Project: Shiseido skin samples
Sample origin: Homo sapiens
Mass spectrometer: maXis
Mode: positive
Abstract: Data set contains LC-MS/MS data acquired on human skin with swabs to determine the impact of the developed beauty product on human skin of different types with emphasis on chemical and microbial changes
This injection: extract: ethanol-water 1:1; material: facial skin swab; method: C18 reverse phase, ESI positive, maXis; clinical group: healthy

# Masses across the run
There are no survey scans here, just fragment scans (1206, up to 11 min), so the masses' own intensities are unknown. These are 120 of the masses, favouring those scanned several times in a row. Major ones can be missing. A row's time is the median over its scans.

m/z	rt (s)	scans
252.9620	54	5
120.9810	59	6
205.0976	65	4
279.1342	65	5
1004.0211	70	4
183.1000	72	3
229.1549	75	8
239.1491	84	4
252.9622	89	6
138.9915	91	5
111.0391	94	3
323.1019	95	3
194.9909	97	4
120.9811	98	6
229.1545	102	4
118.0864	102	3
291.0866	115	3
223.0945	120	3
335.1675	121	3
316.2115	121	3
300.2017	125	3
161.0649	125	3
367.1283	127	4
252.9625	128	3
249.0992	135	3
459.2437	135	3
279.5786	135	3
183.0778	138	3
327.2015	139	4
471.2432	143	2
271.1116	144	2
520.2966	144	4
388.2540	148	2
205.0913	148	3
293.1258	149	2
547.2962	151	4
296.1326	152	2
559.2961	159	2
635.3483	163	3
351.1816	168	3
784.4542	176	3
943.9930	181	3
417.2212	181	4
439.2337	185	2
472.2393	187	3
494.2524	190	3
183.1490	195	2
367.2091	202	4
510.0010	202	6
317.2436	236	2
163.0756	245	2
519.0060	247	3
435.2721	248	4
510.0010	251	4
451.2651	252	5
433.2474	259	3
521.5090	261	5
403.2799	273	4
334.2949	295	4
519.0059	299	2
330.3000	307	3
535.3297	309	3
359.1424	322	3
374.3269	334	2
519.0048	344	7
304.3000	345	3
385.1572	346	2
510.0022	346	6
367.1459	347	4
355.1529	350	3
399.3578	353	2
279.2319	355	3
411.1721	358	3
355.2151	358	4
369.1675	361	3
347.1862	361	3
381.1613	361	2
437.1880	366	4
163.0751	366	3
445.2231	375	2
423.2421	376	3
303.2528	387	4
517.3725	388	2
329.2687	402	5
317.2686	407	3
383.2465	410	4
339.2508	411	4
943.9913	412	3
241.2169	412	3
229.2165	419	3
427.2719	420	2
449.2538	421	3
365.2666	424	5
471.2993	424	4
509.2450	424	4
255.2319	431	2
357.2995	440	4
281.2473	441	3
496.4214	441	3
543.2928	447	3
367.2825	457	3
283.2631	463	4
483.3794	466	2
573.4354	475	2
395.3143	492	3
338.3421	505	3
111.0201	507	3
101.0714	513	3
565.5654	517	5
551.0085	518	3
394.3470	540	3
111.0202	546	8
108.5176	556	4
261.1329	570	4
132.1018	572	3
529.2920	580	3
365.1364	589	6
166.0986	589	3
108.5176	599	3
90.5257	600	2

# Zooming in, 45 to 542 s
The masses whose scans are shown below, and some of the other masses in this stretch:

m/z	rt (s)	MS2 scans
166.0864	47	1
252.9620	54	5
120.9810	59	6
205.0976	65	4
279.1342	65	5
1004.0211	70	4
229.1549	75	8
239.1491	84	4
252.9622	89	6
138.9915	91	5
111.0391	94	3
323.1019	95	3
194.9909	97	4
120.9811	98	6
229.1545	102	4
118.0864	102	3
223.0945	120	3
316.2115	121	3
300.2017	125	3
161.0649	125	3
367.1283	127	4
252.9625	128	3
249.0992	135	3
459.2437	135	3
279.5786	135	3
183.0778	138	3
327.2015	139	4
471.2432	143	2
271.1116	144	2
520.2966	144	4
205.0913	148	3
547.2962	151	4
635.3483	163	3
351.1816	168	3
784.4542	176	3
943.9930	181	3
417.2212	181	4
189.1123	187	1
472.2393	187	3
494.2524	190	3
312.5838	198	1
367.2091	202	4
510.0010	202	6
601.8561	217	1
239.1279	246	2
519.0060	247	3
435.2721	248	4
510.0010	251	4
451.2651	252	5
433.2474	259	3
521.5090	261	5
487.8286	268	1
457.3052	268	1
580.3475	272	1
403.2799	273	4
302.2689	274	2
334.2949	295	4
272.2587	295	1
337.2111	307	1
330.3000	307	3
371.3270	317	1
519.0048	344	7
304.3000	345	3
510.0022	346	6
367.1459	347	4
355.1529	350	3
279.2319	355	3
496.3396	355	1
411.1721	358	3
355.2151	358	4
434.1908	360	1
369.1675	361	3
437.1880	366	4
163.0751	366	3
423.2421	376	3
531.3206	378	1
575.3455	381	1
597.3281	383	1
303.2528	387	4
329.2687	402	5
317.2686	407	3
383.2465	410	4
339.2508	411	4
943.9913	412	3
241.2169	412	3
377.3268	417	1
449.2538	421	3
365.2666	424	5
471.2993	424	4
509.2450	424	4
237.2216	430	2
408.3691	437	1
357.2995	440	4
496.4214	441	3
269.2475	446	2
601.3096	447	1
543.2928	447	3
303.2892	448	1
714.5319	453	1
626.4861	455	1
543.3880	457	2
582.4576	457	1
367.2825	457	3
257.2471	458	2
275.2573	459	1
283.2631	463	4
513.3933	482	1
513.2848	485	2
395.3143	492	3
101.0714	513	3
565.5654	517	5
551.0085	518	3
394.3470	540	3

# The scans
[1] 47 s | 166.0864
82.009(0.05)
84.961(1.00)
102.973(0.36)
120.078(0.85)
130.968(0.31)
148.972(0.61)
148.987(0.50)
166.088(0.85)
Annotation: Best ion formula, uncertain: C9H12NO2+. Much of the strong signal is not assigned to this ion.

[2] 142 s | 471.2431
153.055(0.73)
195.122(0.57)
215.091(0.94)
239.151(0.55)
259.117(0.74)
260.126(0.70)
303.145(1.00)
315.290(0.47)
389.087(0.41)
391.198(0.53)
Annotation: Unknown.

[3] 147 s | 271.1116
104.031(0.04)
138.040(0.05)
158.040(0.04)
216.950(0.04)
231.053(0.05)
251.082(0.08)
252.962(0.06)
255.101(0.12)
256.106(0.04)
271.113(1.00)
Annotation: Unknown.

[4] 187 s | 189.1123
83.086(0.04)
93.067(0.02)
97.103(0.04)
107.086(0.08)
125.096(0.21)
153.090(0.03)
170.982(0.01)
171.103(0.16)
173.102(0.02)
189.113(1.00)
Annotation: [M+H]+ of Azelaic acid (C9H16O4); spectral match. O=C(O)CCCCCCCC(=O)O Lipid shorthand: FA 9:1;O2. (Fatty Acyls).
Peaks: 83.086 C6H11+; 97.103 C7H13+; 107.086 C8H11+; 125.096 C8H13O+; 153.090 C9H13O2+; 171.103 C9H15O3+; 189.113 precursor

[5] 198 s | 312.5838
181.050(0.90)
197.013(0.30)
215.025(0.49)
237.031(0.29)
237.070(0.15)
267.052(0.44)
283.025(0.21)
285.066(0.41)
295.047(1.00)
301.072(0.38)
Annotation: No annotation.

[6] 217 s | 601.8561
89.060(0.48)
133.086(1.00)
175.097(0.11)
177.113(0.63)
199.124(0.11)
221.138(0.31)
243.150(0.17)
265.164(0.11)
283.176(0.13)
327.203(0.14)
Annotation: By mass alone: 89.060 C4H9O2+.

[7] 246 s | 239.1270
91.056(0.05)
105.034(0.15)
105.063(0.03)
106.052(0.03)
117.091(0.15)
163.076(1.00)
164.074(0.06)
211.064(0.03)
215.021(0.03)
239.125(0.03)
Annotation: C13H19O4+; most likely C13H18O4 as [M+H]+. No structure assigned. Likely class: Benzene and substituted derivatives.
Peaks: 91.056 C7H7+; 105.034 C7H5O+; 117.091 C6H13O2+; 163.076 C10H11O2+

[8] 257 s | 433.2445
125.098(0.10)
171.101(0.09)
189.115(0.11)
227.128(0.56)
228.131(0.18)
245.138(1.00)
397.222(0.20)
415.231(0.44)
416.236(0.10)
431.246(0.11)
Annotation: Best ion formula, uncertain: C21H37O9+.
Peaks: 171.101 C9H15O3+; 227.128 C12H19O4+; 245.138 C12H21O5+; 397.222 C21H33O7+; 415.231 C21H35O8+

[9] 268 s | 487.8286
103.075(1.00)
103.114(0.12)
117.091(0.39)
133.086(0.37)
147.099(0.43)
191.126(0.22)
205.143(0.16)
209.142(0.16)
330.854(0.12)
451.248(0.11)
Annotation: By mass alone: 103.114 C6H15O+.

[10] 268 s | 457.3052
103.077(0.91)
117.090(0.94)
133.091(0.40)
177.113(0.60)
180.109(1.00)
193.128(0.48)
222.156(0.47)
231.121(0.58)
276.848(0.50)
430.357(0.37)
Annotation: Best ion formula, uncertain: C21H45O10+. A better scan would help confirm this. Much of the strong signal is not assigned to this ion.

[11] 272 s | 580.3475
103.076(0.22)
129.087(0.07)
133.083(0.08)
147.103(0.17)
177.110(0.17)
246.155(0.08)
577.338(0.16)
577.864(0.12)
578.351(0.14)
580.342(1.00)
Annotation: No annotation.

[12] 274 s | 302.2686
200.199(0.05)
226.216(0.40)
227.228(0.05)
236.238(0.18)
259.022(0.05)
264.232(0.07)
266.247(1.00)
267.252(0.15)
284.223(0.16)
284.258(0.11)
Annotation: C17H36NO3+; most likely C17H35NO3 as [M+H]+. No structure assigned.
Possible structures for C17H35NO3 [M+H]+ (probability): 2-(hydroxymethyl)-6-undecylpiperidine-3,4-diol, CCCCCCCCCCCC1CC(O)C(O)C(CO)N1: 0.07; 2-dodecyl-5-(hydroxymethyl)pyrrolidine-3,4-diol, CCCCCCCCCCCCC1NC(CO)C(O)C1O: 0.06; something else: 0.87
Peaks: 200.199 C12H26NO+; 226.216 C14H28NO+; 236.238 C16H30N+; 266.247 C17H32NO+; 284.258 C17H34NO2+

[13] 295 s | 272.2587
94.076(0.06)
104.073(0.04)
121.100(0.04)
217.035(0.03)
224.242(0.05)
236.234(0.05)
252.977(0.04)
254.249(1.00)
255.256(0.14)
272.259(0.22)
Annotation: C16H34NO2+; most likely C16H33NO2 as [M+H]+. No structure assigned.
Peaks: 121.100 C9H13+; 254.249 C16H32NO+; 272.259 precursor

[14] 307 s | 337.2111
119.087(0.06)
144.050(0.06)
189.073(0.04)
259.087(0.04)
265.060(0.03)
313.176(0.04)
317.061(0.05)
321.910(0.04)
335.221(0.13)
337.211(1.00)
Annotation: The ion is C16H30N2NaO4+. Another ion of the same compound would help confirm this.

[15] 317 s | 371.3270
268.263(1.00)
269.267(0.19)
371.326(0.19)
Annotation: The ion is C21H43N2O3+.
Peaks: 268.263 C17H34NO+; 371.326 precursor

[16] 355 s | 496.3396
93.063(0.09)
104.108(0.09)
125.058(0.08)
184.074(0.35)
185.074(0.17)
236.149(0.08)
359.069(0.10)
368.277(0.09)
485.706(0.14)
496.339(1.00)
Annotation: Fragments are those of a lysophosphatidylcholine. Mass fits LPC 16:0, C24H50NO7P, as [M+H]+. Branching and the place of the chain on the backbone are not determined.
Peaks: 104.108 C5H14NO+; 125.058 C7H9O2+; 368.277 C21H38NO4+; 496.339 precursor

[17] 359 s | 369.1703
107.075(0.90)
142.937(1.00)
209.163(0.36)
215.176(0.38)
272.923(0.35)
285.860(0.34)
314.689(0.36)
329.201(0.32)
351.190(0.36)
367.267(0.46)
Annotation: Not annotated.

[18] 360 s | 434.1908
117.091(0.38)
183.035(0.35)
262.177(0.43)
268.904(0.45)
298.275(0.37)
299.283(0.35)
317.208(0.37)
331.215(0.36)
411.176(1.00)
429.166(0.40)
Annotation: Not annotated.

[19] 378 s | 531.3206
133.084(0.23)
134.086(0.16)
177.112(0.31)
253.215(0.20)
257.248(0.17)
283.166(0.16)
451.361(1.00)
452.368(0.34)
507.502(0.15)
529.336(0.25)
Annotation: Best ion formula, uncertain: C24H51O10S+. Another ion of the same compound would help confirm this.

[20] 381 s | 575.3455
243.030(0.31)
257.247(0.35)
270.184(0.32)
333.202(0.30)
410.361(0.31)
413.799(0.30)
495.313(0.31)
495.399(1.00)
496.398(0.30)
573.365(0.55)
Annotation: Best ion formula, uncertain: C26H55O11S+. Another ion of the same compound would help confirm this. Much of the strong signal is not assigned to this ion.

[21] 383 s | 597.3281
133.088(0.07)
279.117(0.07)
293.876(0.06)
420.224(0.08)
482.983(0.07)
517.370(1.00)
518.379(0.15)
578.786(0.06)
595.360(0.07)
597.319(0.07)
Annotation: Tentatively CCCCCCCCCCCCOCCOCCOCCOCCOCCOCCOCCOS(=O)(=O)O or a related isomer (C26H54O11S, [M+Na]+). Likely class: Organic sulfuric acids and derivatives. A better scan would help confirm this.
Peaks: 517.370 C26H54NaO8+

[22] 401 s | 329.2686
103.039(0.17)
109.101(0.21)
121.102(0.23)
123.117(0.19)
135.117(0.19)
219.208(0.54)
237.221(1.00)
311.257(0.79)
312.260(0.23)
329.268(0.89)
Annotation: The ion is C19H37O4+.
Peaks: 103.039 C4H7O3+; 109.101 C8H13+; 121.102 C9H13+; 123.117 C9H15+; 135.117 C10H15+; 219.208 C16H27+; 237.221 C16H29O+; 311.257 C19H35O3+; 329.268 precursor

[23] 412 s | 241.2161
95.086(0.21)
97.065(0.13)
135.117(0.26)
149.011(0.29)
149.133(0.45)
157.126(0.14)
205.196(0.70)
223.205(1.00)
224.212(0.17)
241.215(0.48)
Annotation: The ion is C15H29O2+.
Peaks: 95.086 C7H11+; 97.065 C6H9O+; 205.196 C15H25+; 223.205 C15H27O+; 241.215 precursor

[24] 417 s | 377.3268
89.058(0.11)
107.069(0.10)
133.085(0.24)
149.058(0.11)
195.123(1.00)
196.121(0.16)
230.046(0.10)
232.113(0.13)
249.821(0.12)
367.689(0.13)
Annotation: The ion is C21H45O5+. Another ion of the same compound would help confirm this.
Peaks: 107.069 C4H11O3+; 195.123 C8H19O5+

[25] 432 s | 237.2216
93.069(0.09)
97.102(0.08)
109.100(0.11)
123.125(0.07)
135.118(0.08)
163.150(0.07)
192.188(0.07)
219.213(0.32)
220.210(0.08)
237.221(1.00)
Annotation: The ion is C16H29O+.
Peaks: 93.069 C7H9+; 97.102 C7H13+; 109.100 C8H13+; 135.118 C10H15+; 219.213 C16H27+; 237.221 precursor

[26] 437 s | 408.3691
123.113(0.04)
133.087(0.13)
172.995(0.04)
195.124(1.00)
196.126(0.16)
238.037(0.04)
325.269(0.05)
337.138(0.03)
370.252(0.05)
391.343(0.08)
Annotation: Tentatively 2-[2-[2-(2-tetradecoxyethoxy)ethoxy]ethoxy]ethanol, CCCCCCCCCCCCCCOCCOCCOCCOCCO or a related isomer (C22H46O5, [M+NH4]+). Likely class: Organooxygen compounds.
Possible structures for C22H46O5 [M+NH4]+ (probability): 2-[2-[2-(2-tetradecoxyethoxy)ethoxy]ethoxy]ethanol, CCCCCCCCCCCCCCOCCOCCOCCOCCO: 0.44; CCCCCCCCCCCCC(C)OCCOCCOCCOCCO (in silico): 0.04; something else: 0.52
Peaks: 195.124 C8H19O5+; 391.343 C22H47O5+

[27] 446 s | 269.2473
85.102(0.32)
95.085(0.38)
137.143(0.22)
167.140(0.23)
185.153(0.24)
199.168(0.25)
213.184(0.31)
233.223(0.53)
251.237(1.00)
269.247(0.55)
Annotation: The ion is C17H33O2+.

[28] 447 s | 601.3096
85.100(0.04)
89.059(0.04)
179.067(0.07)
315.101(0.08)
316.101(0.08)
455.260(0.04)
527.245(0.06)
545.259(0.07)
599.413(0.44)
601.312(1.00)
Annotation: By mass alone: 89.059 C4H9O2+, 85.100 C6H13+.

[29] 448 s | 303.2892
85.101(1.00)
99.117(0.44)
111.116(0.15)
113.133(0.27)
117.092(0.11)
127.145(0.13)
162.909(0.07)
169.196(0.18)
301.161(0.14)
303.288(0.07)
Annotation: Best ion formula, uncertain: C18H39O3+.
Peaks: 85.101 C6H13+; 99.117 C7H15+; 111.116 C8H15+; 113.133 C8H17+; 117.092 C6H13O2+; 169.196 C12H25+; 303.288 precursor

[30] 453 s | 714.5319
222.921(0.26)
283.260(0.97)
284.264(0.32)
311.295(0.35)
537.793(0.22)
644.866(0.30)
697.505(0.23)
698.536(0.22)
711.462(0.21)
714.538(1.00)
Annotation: Neutral losses: NH3 to 697.505.

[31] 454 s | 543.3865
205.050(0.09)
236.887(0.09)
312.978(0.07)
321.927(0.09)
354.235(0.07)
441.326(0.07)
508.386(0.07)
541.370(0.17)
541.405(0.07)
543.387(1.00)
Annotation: The ion is C28H56NaO8+. Another ion of the same compound would help confirm this.

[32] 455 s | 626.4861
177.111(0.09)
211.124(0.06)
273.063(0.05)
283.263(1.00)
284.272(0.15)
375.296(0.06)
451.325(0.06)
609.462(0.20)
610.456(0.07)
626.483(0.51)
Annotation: Tentatively CCCCCCCCCCCCCCCC(=O)OCCOCCOCCOCCOCCOCCOCCOCCO or a related isomer (C32H64O10, [M+NH4]+). A better scan would help confirm this.
Peaks: 177.111 C8H17O4+; 283.263 C18H35O2+; 451.325 C23H47O8+; 609.462 C32H65O10+; 610.456 C31H64NO10+; 626.483 precursor

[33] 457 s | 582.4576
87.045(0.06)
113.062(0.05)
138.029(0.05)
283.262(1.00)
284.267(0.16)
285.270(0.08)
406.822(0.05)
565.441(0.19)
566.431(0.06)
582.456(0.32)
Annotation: Tentatively CCCCCCCCCCCCCCCC(=O)OCCOCCOCCOCCOCCOCCOCCO or a related isomer (C30H60O9, [M+NH4]+). Likely class: Fatty Acyls.
Peaks: 87.045 C4H7O2+; 283.262 C18H35O2+; 566.431 C29H60NO9+; 582.456 precursor

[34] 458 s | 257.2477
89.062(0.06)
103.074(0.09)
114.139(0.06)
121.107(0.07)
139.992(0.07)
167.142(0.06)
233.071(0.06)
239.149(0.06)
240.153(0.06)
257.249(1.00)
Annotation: The ion is C16H33O2+. Possibly formed in the source.

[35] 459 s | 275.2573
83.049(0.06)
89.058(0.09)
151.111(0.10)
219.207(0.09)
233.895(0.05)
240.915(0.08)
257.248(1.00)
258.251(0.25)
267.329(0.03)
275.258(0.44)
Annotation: Best ion formula, uncertain: C16H35O3+. Another ion of the same compound would help confirm this.
Peaks: 83.049 C5H7O+; 257.248 C16H33O2+; 275.258 precursor

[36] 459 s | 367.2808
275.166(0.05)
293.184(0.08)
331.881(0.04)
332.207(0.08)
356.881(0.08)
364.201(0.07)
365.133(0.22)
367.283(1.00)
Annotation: The ion is C20H40NaO4+. Another ion of the same compound would help confirm this.

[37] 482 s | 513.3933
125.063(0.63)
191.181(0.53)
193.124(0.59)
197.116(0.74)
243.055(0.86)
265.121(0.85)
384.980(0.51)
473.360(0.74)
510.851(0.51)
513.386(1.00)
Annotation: Best ion formula, uncertain: C33H53O4+.

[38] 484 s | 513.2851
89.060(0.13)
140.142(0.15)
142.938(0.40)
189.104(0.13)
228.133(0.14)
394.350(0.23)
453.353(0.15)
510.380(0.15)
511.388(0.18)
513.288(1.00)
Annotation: By mass alone: 140.142 C9H18N+, 89.060 C4H9O2+.

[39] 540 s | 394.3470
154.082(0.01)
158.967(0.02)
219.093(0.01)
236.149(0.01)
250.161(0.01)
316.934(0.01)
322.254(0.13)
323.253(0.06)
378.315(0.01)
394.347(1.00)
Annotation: C28H44N+; most likely C28H43N as [M+H]+. No structure assigned.
Possible structures for C28H43N [M+H]+ (probability): DODPA, CC(C)(C)CC(C)(C)c1ccc(Nc2ccc(C(C)(C)CC(C)(C)C)cc2)cc1: 0.49; something else: 0.51
Peaks: 322.254 C23H32N+; 378.315 C27H40N+; 394.347 precursor

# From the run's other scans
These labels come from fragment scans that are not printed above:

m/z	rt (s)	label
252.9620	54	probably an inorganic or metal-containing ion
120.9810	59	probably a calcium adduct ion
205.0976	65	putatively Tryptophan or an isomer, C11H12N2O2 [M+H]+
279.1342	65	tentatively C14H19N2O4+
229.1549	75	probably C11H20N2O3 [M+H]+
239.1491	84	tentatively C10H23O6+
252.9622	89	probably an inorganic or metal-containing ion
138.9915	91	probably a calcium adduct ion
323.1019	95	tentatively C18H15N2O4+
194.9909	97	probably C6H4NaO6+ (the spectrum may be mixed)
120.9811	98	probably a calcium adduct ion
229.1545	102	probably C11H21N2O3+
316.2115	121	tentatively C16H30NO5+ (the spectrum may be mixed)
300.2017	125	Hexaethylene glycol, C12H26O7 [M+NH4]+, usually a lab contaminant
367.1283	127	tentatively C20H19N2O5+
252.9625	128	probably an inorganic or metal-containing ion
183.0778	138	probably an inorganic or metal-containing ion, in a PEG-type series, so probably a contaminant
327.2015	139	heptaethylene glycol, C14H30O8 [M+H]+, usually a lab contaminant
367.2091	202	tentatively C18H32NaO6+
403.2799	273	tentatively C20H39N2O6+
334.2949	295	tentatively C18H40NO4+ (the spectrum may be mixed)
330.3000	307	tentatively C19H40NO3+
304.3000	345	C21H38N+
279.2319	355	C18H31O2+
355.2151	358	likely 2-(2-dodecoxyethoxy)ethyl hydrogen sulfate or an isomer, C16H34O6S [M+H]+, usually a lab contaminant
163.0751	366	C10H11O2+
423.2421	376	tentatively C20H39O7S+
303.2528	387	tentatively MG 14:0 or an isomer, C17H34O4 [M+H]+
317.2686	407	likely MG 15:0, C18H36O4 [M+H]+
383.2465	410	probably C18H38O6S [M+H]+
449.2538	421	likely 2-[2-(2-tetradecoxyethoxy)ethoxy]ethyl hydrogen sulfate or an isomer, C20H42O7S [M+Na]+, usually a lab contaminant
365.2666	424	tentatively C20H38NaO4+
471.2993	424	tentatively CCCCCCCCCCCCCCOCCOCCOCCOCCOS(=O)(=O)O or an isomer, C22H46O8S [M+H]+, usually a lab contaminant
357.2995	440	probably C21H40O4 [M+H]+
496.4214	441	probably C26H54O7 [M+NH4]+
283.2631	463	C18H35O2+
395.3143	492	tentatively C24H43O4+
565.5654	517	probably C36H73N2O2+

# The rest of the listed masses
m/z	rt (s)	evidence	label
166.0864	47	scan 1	tentatively C9H12NO2+ (the spectrum may be mixed)
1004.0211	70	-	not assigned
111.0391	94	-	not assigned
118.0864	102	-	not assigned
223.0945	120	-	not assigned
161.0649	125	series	likely a PEG-type polymer or detergent, one of a series 44.026 Da apart in neutral mass
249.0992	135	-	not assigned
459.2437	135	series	likely a PEG-type polymer or detergent, one of a series 44.026 Da apart in neutral mass
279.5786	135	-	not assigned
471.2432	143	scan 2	not assigned
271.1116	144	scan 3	not assigned
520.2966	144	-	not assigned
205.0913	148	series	likely a PEG-type polymer or detergent, one of a series 44.026 Da apart in neutral mass
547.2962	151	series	likely a PEG-type polymer or detergent, one of a series 44.026 Da apart in neutral mass
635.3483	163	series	likely a PEG-type polymer or detergent, one of a series 44.026 Da apart in neutral mass
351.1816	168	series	likely a PEG-type polymer or detergent, one of a series 44.026 Da apart in neutral mass
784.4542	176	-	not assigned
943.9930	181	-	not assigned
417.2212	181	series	likely a PEG-type polymer or detergent, one of a series 44.026 Da apart in neutral mass
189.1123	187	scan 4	putatively Azelaic acid, C9H16O4 [M+H]+
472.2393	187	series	likely a PEG-type polymer or detergent, one of a series 44.026 Da apart in neutral mass
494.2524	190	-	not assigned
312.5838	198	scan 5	not assigned
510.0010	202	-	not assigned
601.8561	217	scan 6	not assigned
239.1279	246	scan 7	probably C13H18O4 [M+H]+
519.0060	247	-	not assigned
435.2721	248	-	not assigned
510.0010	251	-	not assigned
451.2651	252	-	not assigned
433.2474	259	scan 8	tentatively C21H37O9+
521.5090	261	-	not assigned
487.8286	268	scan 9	not assigned
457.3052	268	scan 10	tentatively C21H45O10+ (the spectrum may be mixed), in a PEG-type series, so probably a contaminant
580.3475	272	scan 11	not assigned
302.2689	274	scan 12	probably C17H35NO3 [M+H]+
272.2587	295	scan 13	probably C16H33NO2 [M+H]+
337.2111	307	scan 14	probably C16H30N2NaO4+
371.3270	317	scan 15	C21H43N2O3+
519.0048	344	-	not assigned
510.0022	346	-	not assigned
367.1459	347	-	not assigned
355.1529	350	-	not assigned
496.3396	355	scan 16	LPC 16:0, C24H50NO7P [M+H]+
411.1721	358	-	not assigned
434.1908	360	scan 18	not assigned
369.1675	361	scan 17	not assigned
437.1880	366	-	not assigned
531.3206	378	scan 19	tentatively C24H51O10S+, in a PEG-type series, so probably a contaminant
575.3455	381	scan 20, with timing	probably [M+H]+ of the molecule that gives 597.3281 (tentatively CCCCCCCCCCCCOCCOCCOCCOCCOCCOCCOCCOS(=O)(=O)O or an isomer), usually a lab contaminant
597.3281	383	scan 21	tentatively CCCCCCCCCCCCOCCOCCOCCOCCOCCOCCOCCOS(=O)(=O)O or an isomer, C26H54O11S [M+Na]+, usually a lab contaminant
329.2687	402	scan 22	C19H37O4+
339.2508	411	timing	probably [M+Na]+ of the molecule that gives 317.2686 (likely MG 15:0)
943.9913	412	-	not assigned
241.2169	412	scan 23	C15H29O2+
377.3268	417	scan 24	probably C21H45O5+
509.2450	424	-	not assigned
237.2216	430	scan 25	C16H29O+
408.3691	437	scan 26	tentatively 2-[2-[2-(2-tetradecoxyethoxy)ethoxy]ethoxy]ethanol or an isomer, C22H46O5 [M+NH4]+, usually a lab contaminant
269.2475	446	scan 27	probably C17H33O2+
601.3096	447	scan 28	not assigned
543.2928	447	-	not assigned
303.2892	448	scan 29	tentatively C18H39O3+
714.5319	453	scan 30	not assigned
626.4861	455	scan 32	tentatively CCCCCCCCCCCCCCCC(=O)OCCOCCOCCOCCOCCOCCOCCOCCO or an isomer, C32H64O10 [M+NH4]+, usually a lab contaminant
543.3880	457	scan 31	probably C28H56NaO8+
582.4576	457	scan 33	tentatively CCCCCCCCCCCCCCCC(=O)OCCOCCOCCOCCOCCOCCOCCO or an isomer, C30H60O9 [M+NH4]+, usually a lab contaminant
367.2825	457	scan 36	probably C20H40NaO4+
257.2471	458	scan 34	probably C16H33O2+
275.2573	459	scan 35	tentatively C16H35O3+
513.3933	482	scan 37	tentatively C33H53O4+
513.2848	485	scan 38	not assigned
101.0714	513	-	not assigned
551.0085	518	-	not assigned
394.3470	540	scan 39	probably C28H43N [M+H]+

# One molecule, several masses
- At 383 s, 2 masses probably come from one molecule, tentatively CCCCCCCCCCCCOCCOCCOCCOCCOCCOCCOCCOS(=O)(=O)O or an isomer (C26H54O11S), usually a lab contaminant: 597.3281 [M+Na]+ and 575.3455 [M+H]+.
- At 407 s, 2 masses probably come from one molecule, likely MG 15:0 (C18H36O4): 317.2686 [M+H]+ and 339.2508 [M+Na]+.